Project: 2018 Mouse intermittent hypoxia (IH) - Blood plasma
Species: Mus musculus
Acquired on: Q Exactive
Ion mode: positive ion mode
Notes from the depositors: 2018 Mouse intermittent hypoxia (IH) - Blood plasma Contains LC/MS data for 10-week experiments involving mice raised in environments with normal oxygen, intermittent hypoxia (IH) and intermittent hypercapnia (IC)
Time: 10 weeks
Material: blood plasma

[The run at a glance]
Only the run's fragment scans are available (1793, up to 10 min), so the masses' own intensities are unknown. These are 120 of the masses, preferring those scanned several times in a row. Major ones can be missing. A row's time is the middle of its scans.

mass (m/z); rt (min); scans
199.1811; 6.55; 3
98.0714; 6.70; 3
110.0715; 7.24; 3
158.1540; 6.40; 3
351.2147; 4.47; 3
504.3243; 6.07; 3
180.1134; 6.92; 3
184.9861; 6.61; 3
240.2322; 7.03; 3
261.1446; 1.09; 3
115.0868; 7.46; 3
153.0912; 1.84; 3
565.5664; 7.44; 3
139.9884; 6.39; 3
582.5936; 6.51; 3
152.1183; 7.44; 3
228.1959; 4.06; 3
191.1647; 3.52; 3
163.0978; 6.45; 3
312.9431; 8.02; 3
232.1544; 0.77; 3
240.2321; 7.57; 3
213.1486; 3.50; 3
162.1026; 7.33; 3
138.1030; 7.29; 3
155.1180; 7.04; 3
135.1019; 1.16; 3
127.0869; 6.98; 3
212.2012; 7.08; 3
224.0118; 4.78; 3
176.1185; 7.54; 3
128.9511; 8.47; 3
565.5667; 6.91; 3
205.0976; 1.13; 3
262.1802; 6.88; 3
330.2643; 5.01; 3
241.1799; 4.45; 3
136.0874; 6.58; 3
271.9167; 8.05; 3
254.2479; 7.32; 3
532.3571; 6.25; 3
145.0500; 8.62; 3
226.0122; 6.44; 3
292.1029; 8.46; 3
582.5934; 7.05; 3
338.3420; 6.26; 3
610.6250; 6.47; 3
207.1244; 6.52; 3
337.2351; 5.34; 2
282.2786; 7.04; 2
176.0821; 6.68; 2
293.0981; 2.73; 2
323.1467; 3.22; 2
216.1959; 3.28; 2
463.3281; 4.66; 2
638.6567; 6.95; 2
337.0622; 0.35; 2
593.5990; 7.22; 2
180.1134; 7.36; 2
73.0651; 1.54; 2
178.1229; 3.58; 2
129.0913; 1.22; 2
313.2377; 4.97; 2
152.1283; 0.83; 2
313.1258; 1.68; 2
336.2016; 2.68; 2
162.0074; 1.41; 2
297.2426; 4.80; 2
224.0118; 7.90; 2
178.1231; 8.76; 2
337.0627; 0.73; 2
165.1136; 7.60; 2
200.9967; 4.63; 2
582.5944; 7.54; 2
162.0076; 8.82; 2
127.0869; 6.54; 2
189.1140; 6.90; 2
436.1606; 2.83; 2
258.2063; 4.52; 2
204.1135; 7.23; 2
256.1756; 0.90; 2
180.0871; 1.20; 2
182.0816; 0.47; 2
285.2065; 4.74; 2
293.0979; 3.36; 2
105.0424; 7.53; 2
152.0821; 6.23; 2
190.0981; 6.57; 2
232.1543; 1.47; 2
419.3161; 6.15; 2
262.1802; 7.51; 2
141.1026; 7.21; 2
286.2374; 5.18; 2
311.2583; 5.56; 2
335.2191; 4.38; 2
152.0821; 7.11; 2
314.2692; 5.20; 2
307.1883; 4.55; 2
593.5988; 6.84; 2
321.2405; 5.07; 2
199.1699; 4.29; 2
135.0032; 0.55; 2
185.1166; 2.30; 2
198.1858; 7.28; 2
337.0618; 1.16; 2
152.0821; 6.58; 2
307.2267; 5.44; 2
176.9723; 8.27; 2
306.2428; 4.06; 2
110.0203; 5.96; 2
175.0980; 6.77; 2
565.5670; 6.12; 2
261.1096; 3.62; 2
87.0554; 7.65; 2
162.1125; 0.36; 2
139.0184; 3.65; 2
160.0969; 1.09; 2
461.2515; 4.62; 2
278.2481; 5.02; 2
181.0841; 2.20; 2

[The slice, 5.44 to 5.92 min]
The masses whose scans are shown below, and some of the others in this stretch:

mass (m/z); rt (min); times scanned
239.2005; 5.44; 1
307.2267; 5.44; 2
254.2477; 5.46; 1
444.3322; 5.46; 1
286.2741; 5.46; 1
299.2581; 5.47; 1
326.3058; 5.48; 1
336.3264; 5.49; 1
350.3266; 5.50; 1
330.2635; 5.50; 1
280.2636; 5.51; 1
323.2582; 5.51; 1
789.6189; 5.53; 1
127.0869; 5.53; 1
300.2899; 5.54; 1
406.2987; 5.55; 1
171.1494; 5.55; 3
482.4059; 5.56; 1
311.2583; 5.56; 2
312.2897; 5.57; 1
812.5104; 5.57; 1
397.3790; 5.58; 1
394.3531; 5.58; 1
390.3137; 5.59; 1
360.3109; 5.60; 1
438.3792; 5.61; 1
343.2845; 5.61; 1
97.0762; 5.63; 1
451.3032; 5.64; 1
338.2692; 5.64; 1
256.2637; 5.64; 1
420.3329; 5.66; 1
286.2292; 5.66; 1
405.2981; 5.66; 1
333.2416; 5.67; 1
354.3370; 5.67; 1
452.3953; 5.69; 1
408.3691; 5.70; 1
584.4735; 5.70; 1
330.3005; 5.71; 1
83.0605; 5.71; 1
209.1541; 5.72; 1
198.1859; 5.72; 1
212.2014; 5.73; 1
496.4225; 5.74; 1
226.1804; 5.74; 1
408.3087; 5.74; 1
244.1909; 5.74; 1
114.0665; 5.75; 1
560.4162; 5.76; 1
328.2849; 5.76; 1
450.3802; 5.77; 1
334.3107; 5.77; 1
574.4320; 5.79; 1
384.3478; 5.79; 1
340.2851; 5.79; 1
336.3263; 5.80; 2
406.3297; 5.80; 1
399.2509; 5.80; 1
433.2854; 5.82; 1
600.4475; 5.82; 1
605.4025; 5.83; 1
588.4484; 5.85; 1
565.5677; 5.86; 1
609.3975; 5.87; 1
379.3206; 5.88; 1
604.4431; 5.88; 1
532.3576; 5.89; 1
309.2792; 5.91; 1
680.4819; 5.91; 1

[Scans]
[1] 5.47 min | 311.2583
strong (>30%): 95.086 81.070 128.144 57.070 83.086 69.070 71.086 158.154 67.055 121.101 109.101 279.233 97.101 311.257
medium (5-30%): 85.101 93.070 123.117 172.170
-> Ion formula C19H35O3+; adduct and structure open. Estimated probability 1.00.
Annotated peaks: 57.070: C4H9+; 67.055: C5H7+; 69.070: C5H9+; 71.086: C5H11+; 81.070: C6H9+; 83.086: C6H11+; 85.101: C6H13+; 93.070: C7H9+; 95.086: C7H11+; 97.101: C7H13+; 109.101: C8H13+; 121.101: C9H13+; 123.117: C9H15+; 279.233: C18H31O2+ loss of CH4O; 311.257: precursor

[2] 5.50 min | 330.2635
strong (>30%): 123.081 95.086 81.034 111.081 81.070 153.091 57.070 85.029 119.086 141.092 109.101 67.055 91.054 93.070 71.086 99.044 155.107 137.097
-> Ion formula probably C18H36NO4+. Another ion of the same compound would help confirm this. Estimated probability 0.57.
Annotated peaks: 57.070: C4H9+; 67.055: C5H7+; 71.086: C5H11+; 81.034: C5H5O+; 81.070: C6H9+; 85.029: C4H5O2+; 91.054: C7H7+; 93.070: C7H9+; 95.086: C7H11+; 99.044: C5H7O2+; 109.101: C8H13+; 111.081: C7H11O+; 119.086: C9H11+; 123.081: C8H11O+; 137.097: C9H13O+; 141.092: C8H13O2+; 153.091: C9H13O2+; 155.107: C9H15O2+

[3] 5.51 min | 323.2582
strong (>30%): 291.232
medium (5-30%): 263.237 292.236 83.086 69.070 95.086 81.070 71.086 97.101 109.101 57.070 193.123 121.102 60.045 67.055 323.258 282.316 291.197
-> Ion formula C20H35O3+; adduct and structure open. Estimated probability 1.00.
Annotated peaks: 57.070: C4H9+; 67.055: C5H7+; 69.070: C5H9+; 71.086: C5H11+; 81.070: C6H9+; 83.086: C6H11+; 95.086: C7H11+; 97.101: C7H13+; 109.101: C8H13+; 121.102: C9H13+; 193.123: C12H17O2+; 263.237: C18H31O+ loss of C2H4O2; 291.232: C19H31O2+ loss of CH4O; 323.258: precursor

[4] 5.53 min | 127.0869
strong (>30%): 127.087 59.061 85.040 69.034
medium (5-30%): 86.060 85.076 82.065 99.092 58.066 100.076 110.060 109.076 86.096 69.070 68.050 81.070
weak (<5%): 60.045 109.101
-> Ion formula C6H11N2O+; adduct and structure open. Estimated probability 0.99.
Annotated peaks: 58.066: C3H8N+ loss of C3H3NO; 59.061: C2H7N2+ loss of C4H4O; 60.045: C2H6NO+ loss of C4H5N; 68.050: C4H6N+ loss of C2H5NO; 69.034: C4H5O+ loss of C2H6N2; 69.070: C5H9+ loss of CH2N2O; 82.065: C5H8N+ loss of CH3NO; 85.040: C3H5N2O+ loss of C3H6; 85.076: C4H9N2+ loss of C2H2O; 86.060: C4H8NO+ loss of C2H3N; 99.092: C5H11N2+ loss of CO; 100.076: C5H10NO+ loss of HCN; 109.076: C6H9N2+ loss of H2O; 110.060: C6H8NO+ loss of NH3; 127.087: precursor

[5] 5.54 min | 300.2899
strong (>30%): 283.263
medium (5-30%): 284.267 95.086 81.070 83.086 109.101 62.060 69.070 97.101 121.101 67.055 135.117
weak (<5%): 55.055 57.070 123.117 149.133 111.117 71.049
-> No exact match. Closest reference: Heptadecanoyl Ethanolamide, CCCCCCCCCCCCCCCCC(=O)NCCO ([M+H]+ 314.3054), shifted by -14.0157 (-CH2). Formula C18H37NO2, [M+H]+. Treat the relationship as a lead only.
Annotated peaks: 62.060: C2H8NO+; 67.055: C5H7+; 69.070: C5H9+; 71.049: C4H7O+; 81.070: C6H9+; 83.086: C6H11+; 95.086: C7H11+; 97.101: C7H13+; 109.101: C8H13+; 111.117: C8H15+; 121.101: C9H13+; 123.117: C9H15+; 135.117: C10H15+; 149.133: C11H17+; 283.263: C18H35O2+ loss of NH3

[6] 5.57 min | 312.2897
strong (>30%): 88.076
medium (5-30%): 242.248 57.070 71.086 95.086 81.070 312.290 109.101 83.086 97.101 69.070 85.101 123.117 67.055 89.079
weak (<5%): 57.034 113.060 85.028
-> Level 3: related to the [M+H]+ ion of C15-HSL, CCCCCCCCCCCCCCC(=O)NC1CCOC1=O, with +H2 -O (-13.9793 Da). That gives C19H37NO2 ([M+H]+). The link is tentative.
Annotated peaks: 57.070: C4H9+; 67.055: C5H7+; 69.070: C5H9+; 71.086: C5H11+; 81.070: C6H9+; 83.086: C6H11+; 85.028: C4H5O2+; 85.101: C6H13+; 88.076: C4H10NO+; 95.086: C7H11+; 97.101: C7H13+; 109.101: C8H13+; 123.117: C9H15+; 312.290: precursor

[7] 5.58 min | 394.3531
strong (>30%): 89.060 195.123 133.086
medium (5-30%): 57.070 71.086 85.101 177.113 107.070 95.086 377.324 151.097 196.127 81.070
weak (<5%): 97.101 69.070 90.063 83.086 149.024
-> Ion C21H48NO5+, likely [M+NH4]+ of C21H44O5; structure open. Estimated probability 0.98.
Annotated peaks: 57.070: C4H9+; 71.086: C5H11+; 81.070: C6H9+; 85.101: C6H13+; 95.086: C7H11+; 97.101: C7H13+; 107.070: C4H11O3+; 151.097: C6H15O4+; 195.123: C8H19O5+

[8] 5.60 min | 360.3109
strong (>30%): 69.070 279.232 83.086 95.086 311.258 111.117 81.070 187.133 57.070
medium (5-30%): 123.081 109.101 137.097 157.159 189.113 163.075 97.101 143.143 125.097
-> Ion C20H42NO4+, likely [M+NH4]+ of C20H38O4; structure open. Estimated probability 0.94.
Annotated peaks: 57.070: C4H9+; 69.070: C5H9+; 81.070: C6H9+; 83.086: C6H11+; 95.086: C7H11+; 97.101: C7H13+; 109.101: C8H13+; 111.117: C8H15+; 123.081: C8H11O+; 125.097: C8H13O+; 137.097: C9H13O+; 143.143: C9H19O+; 157.159: C10H21O+; 187.133: C10H19O3+; 189.113: C9H17O4+; 279.232: C18H31O2+; 311.258: C19H35O3+

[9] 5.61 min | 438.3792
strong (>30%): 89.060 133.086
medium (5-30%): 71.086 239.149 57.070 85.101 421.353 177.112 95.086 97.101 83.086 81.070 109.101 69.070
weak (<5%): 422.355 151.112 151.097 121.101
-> Ion C23H52NO6+, likely [M+NH4]+ of C23H48O6; structure open. Estimated probability 0.96. Class: Organooxygen compounds.
Annotated peaks: 57.070: C4H9+; 69.070: C5H9+; 71.086: C5H11+; 81.070: C6H9+; 83.086: C6H11+; 85.101: C6H13+; 95.086: C7H11+; 97.101: C7H13+; 109.101: C8H13+; 151.097: C6H15O4+; 151.112: C10H15O+; 239.149: C10H23O6+; 421.353: C23H49O6+ loss of NH3

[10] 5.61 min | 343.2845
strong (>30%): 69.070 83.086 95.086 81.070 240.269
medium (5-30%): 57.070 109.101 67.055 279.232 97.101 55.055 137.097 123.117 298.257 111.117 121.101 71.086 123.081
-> Elutes with scan 8, and the two masses fit one molecule, C20H38O4, as [M+NH4]+ there and [M+H]+ here. That would make the ion C20H39O4+.
Annotated peaks: 55.055: C4H7+; 57.070: C4H9+; 67.055: C5H7+; 69.070: C5H9+; 71.086: C5H11+; 81.070: C6H9+; 83.086: C6H11+; 95.086: C7H11+; 97.101: C7H13+; 109.101: C8H13+; 111.117: C8H15+; 121.101: C9H13+; 123.081: C8H11O+; 123.117: C9H15+; 137.097: C9H13O+; 279.232: C18H31O2+

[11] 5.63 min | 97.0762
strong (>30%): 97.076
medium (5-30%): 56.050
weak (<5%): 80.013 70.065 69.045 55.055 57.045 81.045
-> Ion formula C5H9N2+; adduct and structure open. Estimated probability 1.00.
Annotated peaks: 55.055: C4H7+ loss of CH2N2; 56.050: C3H6N+ loss of C2H3N; 57.045: C2H5N2+ loss of C3H4; 69.045: C3H5N2+ loss of C2H4; 70.065: C4H8N+ loss of HCN; 81.045: C4H5N2+ loss of CH4; 97.076: precursor

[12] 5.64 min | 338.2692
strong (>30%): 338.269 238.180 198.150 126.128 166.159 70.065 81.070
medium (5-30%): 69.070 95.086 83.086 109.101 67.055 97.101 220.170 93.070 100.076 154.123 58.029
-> Ion formula C20H36NO3+; adduct and structure open. Estimated probability 0.97.
Annotated peaks: 58.029: C2H4NO+; 67.055: C5H7+; 69.070: C5H9+; 70.065: C4H8N+; 81.070: C6H9+; 83.086: C6H11+; 93.070: C7H9+; 95.086: C7H11+; 97.101: C7H13+; 100.076: C5H10NO+; 109.101: C8H13+; 126.128: C8H16N+; 154.123: C9H16NO+; 166.159: C11H20N+; 198.150: C11H20NO2+; 220.170: C14H22NO+; 238.180: C14H24NO2+; 338.269: precursor

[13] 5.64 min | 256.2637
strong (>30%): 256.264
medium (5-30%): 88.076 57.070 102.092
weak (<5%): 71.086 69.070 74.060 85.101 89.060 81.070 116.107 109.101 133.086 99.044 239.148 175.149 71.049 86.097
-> Likely Palmitamide, CCCCCCCCCCCCCCCC(N)=O or a close isomer (C16H33NO, [M+H]+). Estimated probability 0.85.
Annotated peaks: 57.070: C4H9+; 69.070: C5H9+; 71.049: C4H7O+; 71.086: C5H11+; 74.060: C3H8NO+; 81.070: C6H9+; 85.101: C6H13+; 86.097: C5H12N+; 88.076: C4H10NO+; 102.092: C5H12NO+; 109.101: C8H13+; 116.107: C6H14NO+; 256.264: precursor

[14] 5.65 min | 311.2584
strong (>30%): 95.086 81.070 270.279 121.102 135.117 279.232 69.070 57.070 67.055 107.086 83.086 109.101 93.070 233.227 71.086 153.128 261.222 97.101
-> Ion formula C19H35O3+; adduct and structure open. Estimated probability 1.00.
Annotated peaks: 57.070: C4H9+; 67.055: C5H7+; 69.070: C5H9+; 71.086: C5H11+; 81.070: C6H9+; 83.086: C6H11+; 93.070: C7H9+; 95.086: C7H11+; 97.101: C7H13+; 107.086: C8H11+; 109.101: C8H13+; 121.102: C9H13+; 135.117: C10H15+; 153.128: C10H17O+; 233.227: C17H29+ loss of C2H6O3; 261.222: C18H29O+; 279.232: C18H31O2+ loss of CH4O

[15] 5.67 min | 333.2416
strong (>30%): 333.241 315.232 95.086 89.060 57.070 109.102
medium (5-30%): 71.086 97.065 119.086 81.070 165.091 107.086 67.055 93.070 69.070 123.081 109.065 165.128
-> Ion formula probably C21H33O3+. Estimated probability 0.86.
Annotated peaks: 57.070: C4H9+; 67.055: C5H7+; 69.070: C5H9+; 71.086: C5H11+; 81.070: C6H9+; 93.070: C7H9+; 95.086: C7H11+; 97.065: C6H9O+; 107.086: C8H11+; 109.065: C7H9O+; 109.102: C8H13+; 119.086: C9H11+; 123.081: C8H11O+; 165.091: C10H13O2+; 165.128: C11H17O+; 315.232: C21H31O2+ loss of H2O; 333.241: precursor

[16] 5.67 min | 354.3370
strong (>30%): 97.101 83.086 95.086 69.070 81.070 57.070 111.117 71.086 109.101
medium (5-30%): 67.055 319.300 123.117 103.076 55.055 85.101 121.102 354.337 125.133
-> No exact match. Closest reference: FA 22:1 amide ([M+H]+ 338.3417), shifted by +15.9949 (+O). Ion C22H44NO2+, neutral C22H43NO2. Likely change: an extra oxygen (hydroxylated or oxidized form). The formula is firmer than the structure.
Annotated peaks: 55.055: C4H7+; 57.070: C4H9+; 67.055: C5H7+; 69.070: C5H9+; 71.086: C5H11+; 81.070: C6H9+; 83.086: C6H11+; 85.101: C6H13+; 95.086: C7H11+; 97.101: C7H13+; 109.101: C8H13+; 111.117: C8H15+; 121.102: C9H13+; 123.117: C9H15+; 125.133: C9H17+; 319.300: C22H39O+ loss of H2O + NH3; 354.337: precursor

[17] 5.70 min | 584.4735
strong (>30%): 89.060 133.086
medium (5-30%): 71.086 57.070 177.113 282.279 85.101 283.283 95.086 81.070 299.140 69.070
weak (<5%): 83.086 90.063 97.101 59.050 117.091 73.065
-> [M+NH4]+ of C30H62O9; a weak lead is CCCCCCCCCCCCCCOCCOCCOCCOCCOCCOCCOCCOCCO or something close to it. Estimated probability 0.52.
Annotated peaks: 57.070: C4H9+; 59.050: C3H7O+; 69.070: C5H9+; 71.086: C5H11+; 73.065: C4H9O+; 81.070: C6H9+; 83.086: C6H11+; 85.101: C6H13+; 89.060: C4H9O2+; 95.086: C7H11+; 97.101: C7H13+; 117.091: C6H13O2+; 133.086: C6H13O3+; 177.113: C8H17O4+; 282.279: C18H36NO+
Candidates for C30H62O9 [M+NH4]+, with the chance of each: CCCCCCCCCCCCCCOCCOCCOCCOCCOCCOCCOCCOCCO 0.38; none of these 0.62

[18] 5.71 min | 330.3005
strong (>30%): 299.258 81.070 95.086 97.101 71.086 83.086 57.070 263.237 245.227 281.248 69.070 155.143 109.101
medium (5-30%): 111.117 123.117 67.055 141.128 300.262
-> Ion formula C19H40NO3+; adduct and structure open. Estimated probability 1.00.
Annotated peaks: 57.070: C4H9+; 67.055: C5H7+; 69.070: C5H9+; 71.086: C5H11+; 81.070: C6H9+; 83.086: C6H11+; 95.086: C7H11+; 97.101: C7H13+; 109.101: C8H13+; 111.117: C8H15+; 123.117: C9H15+; 141.128: C9H17O+; 155.143: C10H19O+; 245.227: C18H29+; 263.237: C18H31O+; 281.248: C18H33O2+; 299.258: C18H35O3+ loss of CH5N

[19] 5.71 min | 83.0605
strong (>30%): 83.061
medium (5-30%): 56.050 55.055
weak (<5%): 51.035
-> Ion C4H7N2+, likely [M+H]+ of C4H6N2; structure open. Estimated probability 0.98.
Annotated peaks: 56.050: C3H6N+ loss of HCN; 83.061: precursor
Candidates for C4H6N2 [M+H]+, with the chance of each: Fomepizole, Cc1cn[nH]c1 0.18; 1-Methylimidazole, Cn1ccnc1 0.06; 2-Methylimidazole, Cc1ncc[nH]1 0.05; none of these 0.71

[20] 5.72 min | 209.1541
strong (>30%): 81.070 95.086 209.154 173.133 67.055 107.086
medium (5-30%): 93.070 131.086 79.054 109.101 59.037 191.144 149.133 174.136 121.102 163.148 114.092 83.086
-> Ion formula C13H21O2+; adduct and structure open. Estimated probability 1.00.
Annotated peaks: 67.055: C5H7+; 79.054: C6H7+; 81.070: C6H9+; 83.086: C6H11+; 93.070: C7H9+; 95.086: C7H11+; 107.086: C8H11+; 109.101: C8H13+; 121.102: C9H13+ loss of C4H8O2; 131.086: C10H11+; 149.133: C11H17+ loss of C2H4O2; 163.148: C12H19+ loss of CH2O2; 173.133: C13H17+ loss of 2 H2O; 191.144: C13H19O+ loss of H2O; 209.154: precursor

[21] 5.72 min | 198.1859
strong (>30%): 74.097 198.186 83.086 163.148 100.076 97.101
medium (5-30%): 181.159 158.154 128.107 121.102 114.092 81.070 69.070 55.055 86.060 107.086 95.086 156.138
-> Ion formula C12H24NO+; adduct and structure open. Estimated probability 1.00.
Annotated peaks: 55.055: C4H7+; 69.070: C5H9+; 74.097: C4H12N+; 81.070: C6H9+; 83.086: C6H11+; 86.060: C4H8NO+; 95.086: C7H11+; 97.101: C7H13+; 100.076: C5H10NO+ loss of C7H14; 107.086: C8H11+; 114.092: C6H12NO+ loss of C6H12; 121.102: C9H13+; 128.107: C7H14NO+ loss of C5H10; 156.138: C9H18NO+ loss of C3H6; 158.154: C9H20NO+ loss of C3H4; 163.148: C12H19+ loss of H2O + NH3; 181.159: C12H21O+ loss of NH3; 198.186: precursor

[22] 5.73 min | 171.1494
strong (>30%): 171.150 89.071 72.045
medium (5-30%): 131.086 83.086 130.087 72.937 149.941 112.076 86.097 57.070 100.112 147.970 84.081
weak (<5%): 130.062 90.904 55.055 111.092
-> Ion C9H19N2O+, likely [M+H]+ of C9H18N2O; structure open. Estimated probability 0.98.
Annotated peaks: 55.055: C4H7+; 57.070: C4H9+; 72.045: C3H6NO+ loss of C6H13N; 83.086: C6H11+ loss of C3H8N2O; 84.081: C5H10N+ loss of C4H9NO; 86.097: C5H12N+ loss of C4H7NO; 89.071: C3H9N2O+ loss of C6H10; 100.112: C6H14N+ loss of C3H5NO; 111.092: C6H11N2+ loss of C3H8O; 112.076: C6H10NO+ loss of C3H9N; 171.150: precursor

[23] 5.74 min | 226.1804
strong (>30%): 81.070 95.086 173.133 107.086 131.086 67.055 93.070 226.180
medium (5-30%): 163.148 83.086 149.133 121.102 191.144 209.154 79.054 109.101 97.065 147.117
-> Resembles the [M+H-H2O]+ spectrum of Brassylic acid (O=C(O)CCCCCCCCCCCC(=O)O, m/z 227.1642); the precursor differs by +HN -O. That gives C13H24NO2+. Reads as O replaced by NH (such as acid to amide). Treat the relationship as a lead only.
Annotated peaks: 79.054: C6H7+; 81.070: C6H9+; 83.086: C6H11+; 93.070: C7H9+; 95.086: C7H11+; 97.065: C6H9O+; 107.086: C8H11+; 109.101: C8H13+; 121.102: C9H13+; 131.086: C10H11+; 147.117: C11H15+; 149.133: C11H17+ loss of C2H7NO2; 163.148: C12H19+ loss of CH5NO2; 173.133: C13H17+ loss of 2 H2O + NH3; 191.144: C13H19O+ loss of H2O + NH3; 209.154: C13H21O2+ loss of NH3; 226.180: precursor

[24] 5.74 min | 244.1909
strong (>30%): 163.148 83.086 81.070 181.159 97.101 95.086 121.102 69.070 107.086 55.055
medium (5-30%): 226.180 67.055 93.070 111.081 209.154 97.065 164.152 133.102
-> Ion C13H26NO3+, likely [M+H]+ of C13H25NO3; structure open. Estimated probability 0.92.
Annotated peaks: 55.055: C4H7+; 67.055: C5H7+; 69.070: C5H9+; 81.070: C6H9+; 83.086: C6H11+; 93.070: C7H9+; 95.086: C7H11+; 97.065: C6H9O+; 97.101: C7H13+; 107.086: C8H11+; 111.081: C7H11O+; 121.102: C9H13+; 133.102: C10H13+; 163.148: C12H19+; 181.159: C12H21O+ loss of CH5NO2; 209.154: C13H21O2+ loss of H2O + NH3; 226.180: C13H24NO2+ loss of H2O
Candidates for C13H25NO3 [M+H]+, with the chance of each: 13-amino-13-oxotridecanoic acid, NC(=O)CCCCCCCCCCCC(=O)O (in silico) 0.13; none of these 0.87

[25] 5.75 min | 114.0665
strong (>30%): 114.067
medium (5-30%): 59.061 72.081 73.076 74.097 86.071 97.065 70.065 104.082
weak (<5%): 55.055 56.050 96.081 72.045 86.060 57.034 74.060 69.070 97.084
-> Ion formula probably C4H8N3O+.

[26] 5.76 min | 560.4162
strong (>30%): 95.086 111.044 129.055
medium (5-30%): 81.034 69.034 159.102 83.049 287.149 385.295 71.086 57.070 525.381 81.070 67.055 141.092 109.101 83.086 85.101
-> Ion C30H58NO8+, likely [M+NH4]+ of C30H54O8; structure open. Estimated probability 0.99.
Annotated peaks: 57.070: C4H9+; 67.055: C5H7+; 69.034: C4H5O+; 71.086: C5H11+; 81.034: C5H5O+; 81.070: C6H9+; 83.049: C5H7O+; 83.086: C6H11+; 85.101: C6H13+; 95.086: C7H11+; 109.101: C8H13+; 111.044: C6H7O2+; 129.055: C6H9O3+; 141.092: C8H13O2+; 159.102: C8H15O3+; 287.149: C14H23O6+; 385.295: C22H41O5+; 525.381: C30H53O7+ loss of H2O + NH3

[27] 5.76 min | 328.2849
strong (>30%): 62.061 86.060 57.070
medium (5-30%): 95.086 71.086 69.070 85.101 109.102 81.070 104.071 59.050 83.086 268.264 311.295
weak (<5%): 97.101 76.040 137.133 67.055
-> Ion C19H38NO3+, likely [M+H]+ of C19H37NO3; structure open. Estimated probability 0.92.
Annotated peaks: 57.070: C4H9+; 59.050: C3H7O+; 62.061: C2H8NO+; 69.070: C5H9+; 71.086: C5H11+; 76.040: C2H6NO2+; 81.070: C6H9+; 83.086: C6H11+; 85.101: C6H13+; 86.060: C4H8NO+; 95.086: C7H11+; 97.101: C7H13+; 104.071: C4H10NO2+; 109.102: C8H13+; 268.264: C17H34NO+ loss of C2H4O2

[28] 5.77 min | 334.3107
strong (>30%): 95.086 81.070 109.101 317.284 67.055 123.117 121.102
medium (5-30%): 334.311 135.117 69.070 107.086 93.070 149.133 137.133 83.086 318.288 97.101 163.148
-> Ion formula C22H40NO+; adduct and structure open. Estimated probability 1.00.
Annotated peaks: 67.055: C5H7+; 69.070: C5H9+; 81.070: C6H9+; 83.086: C6H11+; 93.070: C7H9+; 95.086: C7H11+; 97.101: C7H13+; 107.086: C8H11+; 109.101: C8H13+; 121.102: C9H13+; 123.117: C9H15+; 135.117: C10H15+; 137.133: C10H17+; 149.133: C11H17+; 163.148: C12H19+; 317.284: C22H37O+ loss of NH3; 334.311: precursor

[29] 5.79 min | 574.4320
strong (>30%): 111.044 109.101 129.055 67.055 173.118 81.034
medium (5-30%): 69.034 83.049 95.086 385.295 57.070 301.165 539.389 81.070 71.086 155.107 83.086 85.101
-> Ion C31H60NO8+, likely [M+NH4]+ of C31H56O8; structure open. Estimated probability 0.99.
Annotated peaks: 57.070: C4H9+; 67.055: C5H7+; 69.034: C4H5O+; 71.086: C5H11+; 81.034: C5H5O+; 81.070: C6H9+; 83.049: C5H7O+; 83.086: C6H11+; 85.101: C6H13+; 95.086: C7H11+; 109.101: C8H13+; 111.044: C6H7O2+; 129.055: C6H9O3+; 155.107: C9H15O2+; 173.118: C9H17O3+; 301.165: C15H25O6+; 385.295: C22H41O5+

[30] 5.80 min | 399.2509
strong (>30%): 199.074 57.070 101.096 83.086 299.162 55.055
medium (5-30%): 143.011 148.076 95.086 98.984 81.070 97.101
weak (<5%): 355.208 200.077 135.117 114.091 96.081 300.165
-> Best structure, with high confidence: Tri(butoxyethyl)phosphate, CCCCOCCOP(=O)(OCCOCCCC)OCCOCCCC (C18H39O7P, [M+H]+). Estimated probability 0.93.
Annotated peaks: 55.055: C4H7+; 57.070: C4H9+; 81.070: C6H9+; 83.086: C6H11+; 95.086: C7H11+; 97.101: C7H13+; 98.984: H4O4P+; 101.096: C6H13O+; 135.117: C10H15+; 143.011: C2H8O5P+; 199.074: C6H16O5P+; 299.162: C12H28O6P+
Candidates for C18H39O7P [M+H]+, with the chance of each: Tri(butoxyethyl)phosphate, CCCCOCCOP(=O)(OCCOCCCC)OCCOCCCC 0.93; none of these 0.07

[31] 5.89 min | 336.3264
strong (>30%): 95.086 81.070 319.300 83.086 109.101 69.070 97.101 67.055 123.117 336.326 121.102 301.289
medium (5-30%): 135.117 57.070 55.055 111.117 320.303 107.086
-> Ion C22H42NO+, likely [M+H]+ of C22H41NO; structure open. Estimated probability 0.93.
Annotated peaks: 55.055: C4H7+; 57.070: C4H9+; 67.055: C5H7+; 69.070: C5H9+; 81.070: C6H9+; 83.086: C6H11+; 95.086: C7H11+; 97.101: C7H13+; 107.086: C8H11+; 109.101: C8H13+; 111.117: C8H15+; 121.102: C9H13+; 123.117: C9H15+; 135.117: C10H15+; 301.289: C22H37+ loss of H2O + NH3; 319.300: C22H39O+ loss of NH3; 336.326: precursor

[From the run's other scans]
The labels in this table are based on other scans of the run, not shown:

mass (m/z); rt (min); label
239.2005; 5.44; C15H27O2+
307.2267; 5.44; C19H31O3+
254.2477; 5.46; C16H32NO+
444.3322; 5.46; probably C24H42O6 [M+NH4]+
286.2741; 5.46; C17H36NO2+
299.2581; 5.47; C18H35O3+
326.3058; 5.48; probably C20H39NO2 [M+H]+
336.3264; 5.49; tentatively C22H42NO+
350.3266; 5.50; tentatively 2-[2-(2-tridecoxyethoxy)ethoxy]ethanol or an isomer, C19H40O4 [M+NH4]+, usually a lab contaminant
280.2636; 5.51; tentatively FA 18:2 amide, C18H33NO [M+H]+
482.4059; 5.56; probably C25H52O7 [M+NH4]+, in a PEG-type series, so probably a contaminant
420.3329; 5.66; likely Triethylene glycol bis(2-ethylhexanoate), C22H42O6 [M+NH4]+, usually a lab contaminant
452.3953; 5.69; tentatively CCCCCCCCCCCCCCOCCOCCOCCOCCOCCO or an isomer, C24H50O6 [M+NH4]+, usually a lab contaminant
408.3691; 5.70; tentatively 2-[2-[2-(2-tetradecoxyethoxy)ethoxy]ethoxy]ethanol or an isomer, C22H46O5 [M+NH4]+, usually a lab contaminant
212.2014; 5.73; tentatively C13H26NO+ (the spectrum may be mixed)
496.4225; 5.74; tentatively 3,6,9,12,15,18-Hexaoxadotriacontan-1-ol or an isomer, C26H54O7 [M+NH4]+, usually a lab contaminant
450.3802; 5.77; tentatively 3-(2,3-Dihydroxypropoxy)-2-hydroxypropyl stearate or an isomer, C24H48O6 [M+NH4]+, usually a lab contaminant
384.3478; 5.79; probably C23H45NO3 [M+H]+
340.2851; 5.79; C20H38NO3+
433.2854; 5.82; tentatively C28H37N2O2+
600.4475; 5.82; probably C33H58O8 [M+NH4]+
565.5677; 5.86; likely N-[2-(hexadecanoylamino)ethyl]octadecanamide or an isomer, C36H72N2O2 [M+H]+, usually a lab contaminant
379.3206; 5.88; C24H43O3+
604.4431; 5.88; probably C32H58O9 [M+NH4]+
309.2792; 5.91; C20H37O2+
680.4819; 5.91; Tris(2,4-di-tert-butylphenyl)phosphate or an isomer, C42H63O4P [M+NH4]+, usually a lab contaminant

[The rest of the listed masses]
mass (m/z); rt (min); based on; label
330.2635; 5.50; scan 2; tentatively C18H36NO4+
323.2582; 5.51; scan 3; C20H35O3+
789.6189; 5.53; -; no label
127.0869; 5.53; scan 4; C6H11N2O+
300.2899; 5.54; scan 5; probably C18H37NO2 [M+H]+
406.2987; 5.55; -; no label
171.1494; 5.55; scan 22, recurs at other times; probably C9H18N2O [M+H]+ (perhaps background, or a peak's tail)
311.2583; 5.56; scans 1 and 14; C19H35O3+
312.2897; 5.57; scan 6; probably C19H37NO2 [M+H]+
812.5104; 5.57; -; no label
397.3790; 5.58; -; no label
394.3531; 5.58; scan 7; probably C21H44O5 [M+NH4]+, in a PEG-type series, so probably a contaminant
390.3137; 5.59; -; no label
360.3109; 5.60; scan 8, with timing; probably [M+NH4]+ of the molecule that gives 343.2845 (C20H38O4)
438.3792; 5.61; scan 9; probably C23H48O6 [M+NH4]+, in a PEG-type series, so probably a contaminant
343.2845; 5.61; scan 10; probably C20H38O4 [M+H]+
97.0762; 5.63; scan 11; C5H9N2+
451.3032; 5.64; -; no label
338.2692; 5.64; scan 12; C20H36NO3+
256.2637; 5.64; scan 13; likely Palmitamide or an isomer, C16H33NO [M+H]+, usually a lab contaminant
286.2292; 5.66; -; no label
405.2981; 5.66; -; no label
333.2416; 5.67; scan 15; tentatively C21H33O3+
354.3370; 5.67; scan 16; probably C22H43NO2 [M+H]+
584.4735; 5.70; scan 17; tentatively CCCCCCCCCCCCCCOCCOCCOCCOCCOCCOCCOCCOCCO or an isomer, C30H62O9 [M+NH4]+, usually a lab contaminant
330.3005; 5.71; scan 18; C19H40NO3+
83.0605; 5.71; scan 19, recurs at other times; probably C4H6N2 [M+H]+ (perhaps background, or a peak's tail)
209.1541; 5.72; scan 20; C13H21O2+
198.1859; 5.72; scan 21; C12H24NO+
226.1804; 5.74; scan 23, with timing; probably [M+H-H2O]+ of the molecule that gives 244.1909 (C13H25NO3)
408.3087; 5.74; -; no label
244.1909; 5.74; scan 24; probably C13H25NO3 [M+H]+
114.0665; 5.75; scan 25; tentatively C4H8N3O+
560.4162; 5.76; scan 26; probably C30H54O8 [M+NH4]+
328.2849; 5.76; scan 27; probably C19H37NO3 [M+H]+
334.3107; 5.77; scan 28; C22H40NO+
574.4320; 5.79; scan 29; probably C31H56O8 [M+NH4]+
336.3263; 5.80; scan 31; probably C22H41NO [M+H]+
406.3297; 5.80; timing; probably [M+Na]+ of the molecule that gives 384.3478 (C23H45NO3)
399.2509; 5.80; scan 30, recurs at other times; Tri(butoxyethyl)phosphate, C18H39O7P [M+H]+, usually a lab contaminant (perhaps background, or a peak's tail)
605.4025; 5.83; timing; probably [M+Na]+ of the molecule that gives 600.4475 (C33H58O8)
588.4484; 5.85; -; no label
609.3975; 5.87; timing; probably [M+Na]+ of the molecule that gives 604.4431 (C32H58O9)
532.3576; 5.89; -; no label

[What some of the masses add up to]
- At 5.61 min, 2 masses probably come from one molecule, C20H38O4: 343.2845 [M+H]+ and 360.3109 [M+NH4]+.
- At 5.74 min, 2 masses probably come from one molecule, C13H25NO3: 244.1909 [M+H]+ and 226.1804 [M+H-H2O]+.
- At 5.79 min, 2 masses probably come from one molecule, C23H45NO3: 384.3478 [M+H]+ and 406.3297 [M+Na]+.
- At 5.82 min, 2 masses probably come from one molecule, C33H58O8: 600.4475 [M+NH4]+ and 605.4025 [M+Na]+.
- At 5.88 min, 2 masses probably come from one molecule, C32H58O9: 604.4431 [M+NH4]+ and 609.3975 [M+Na]+.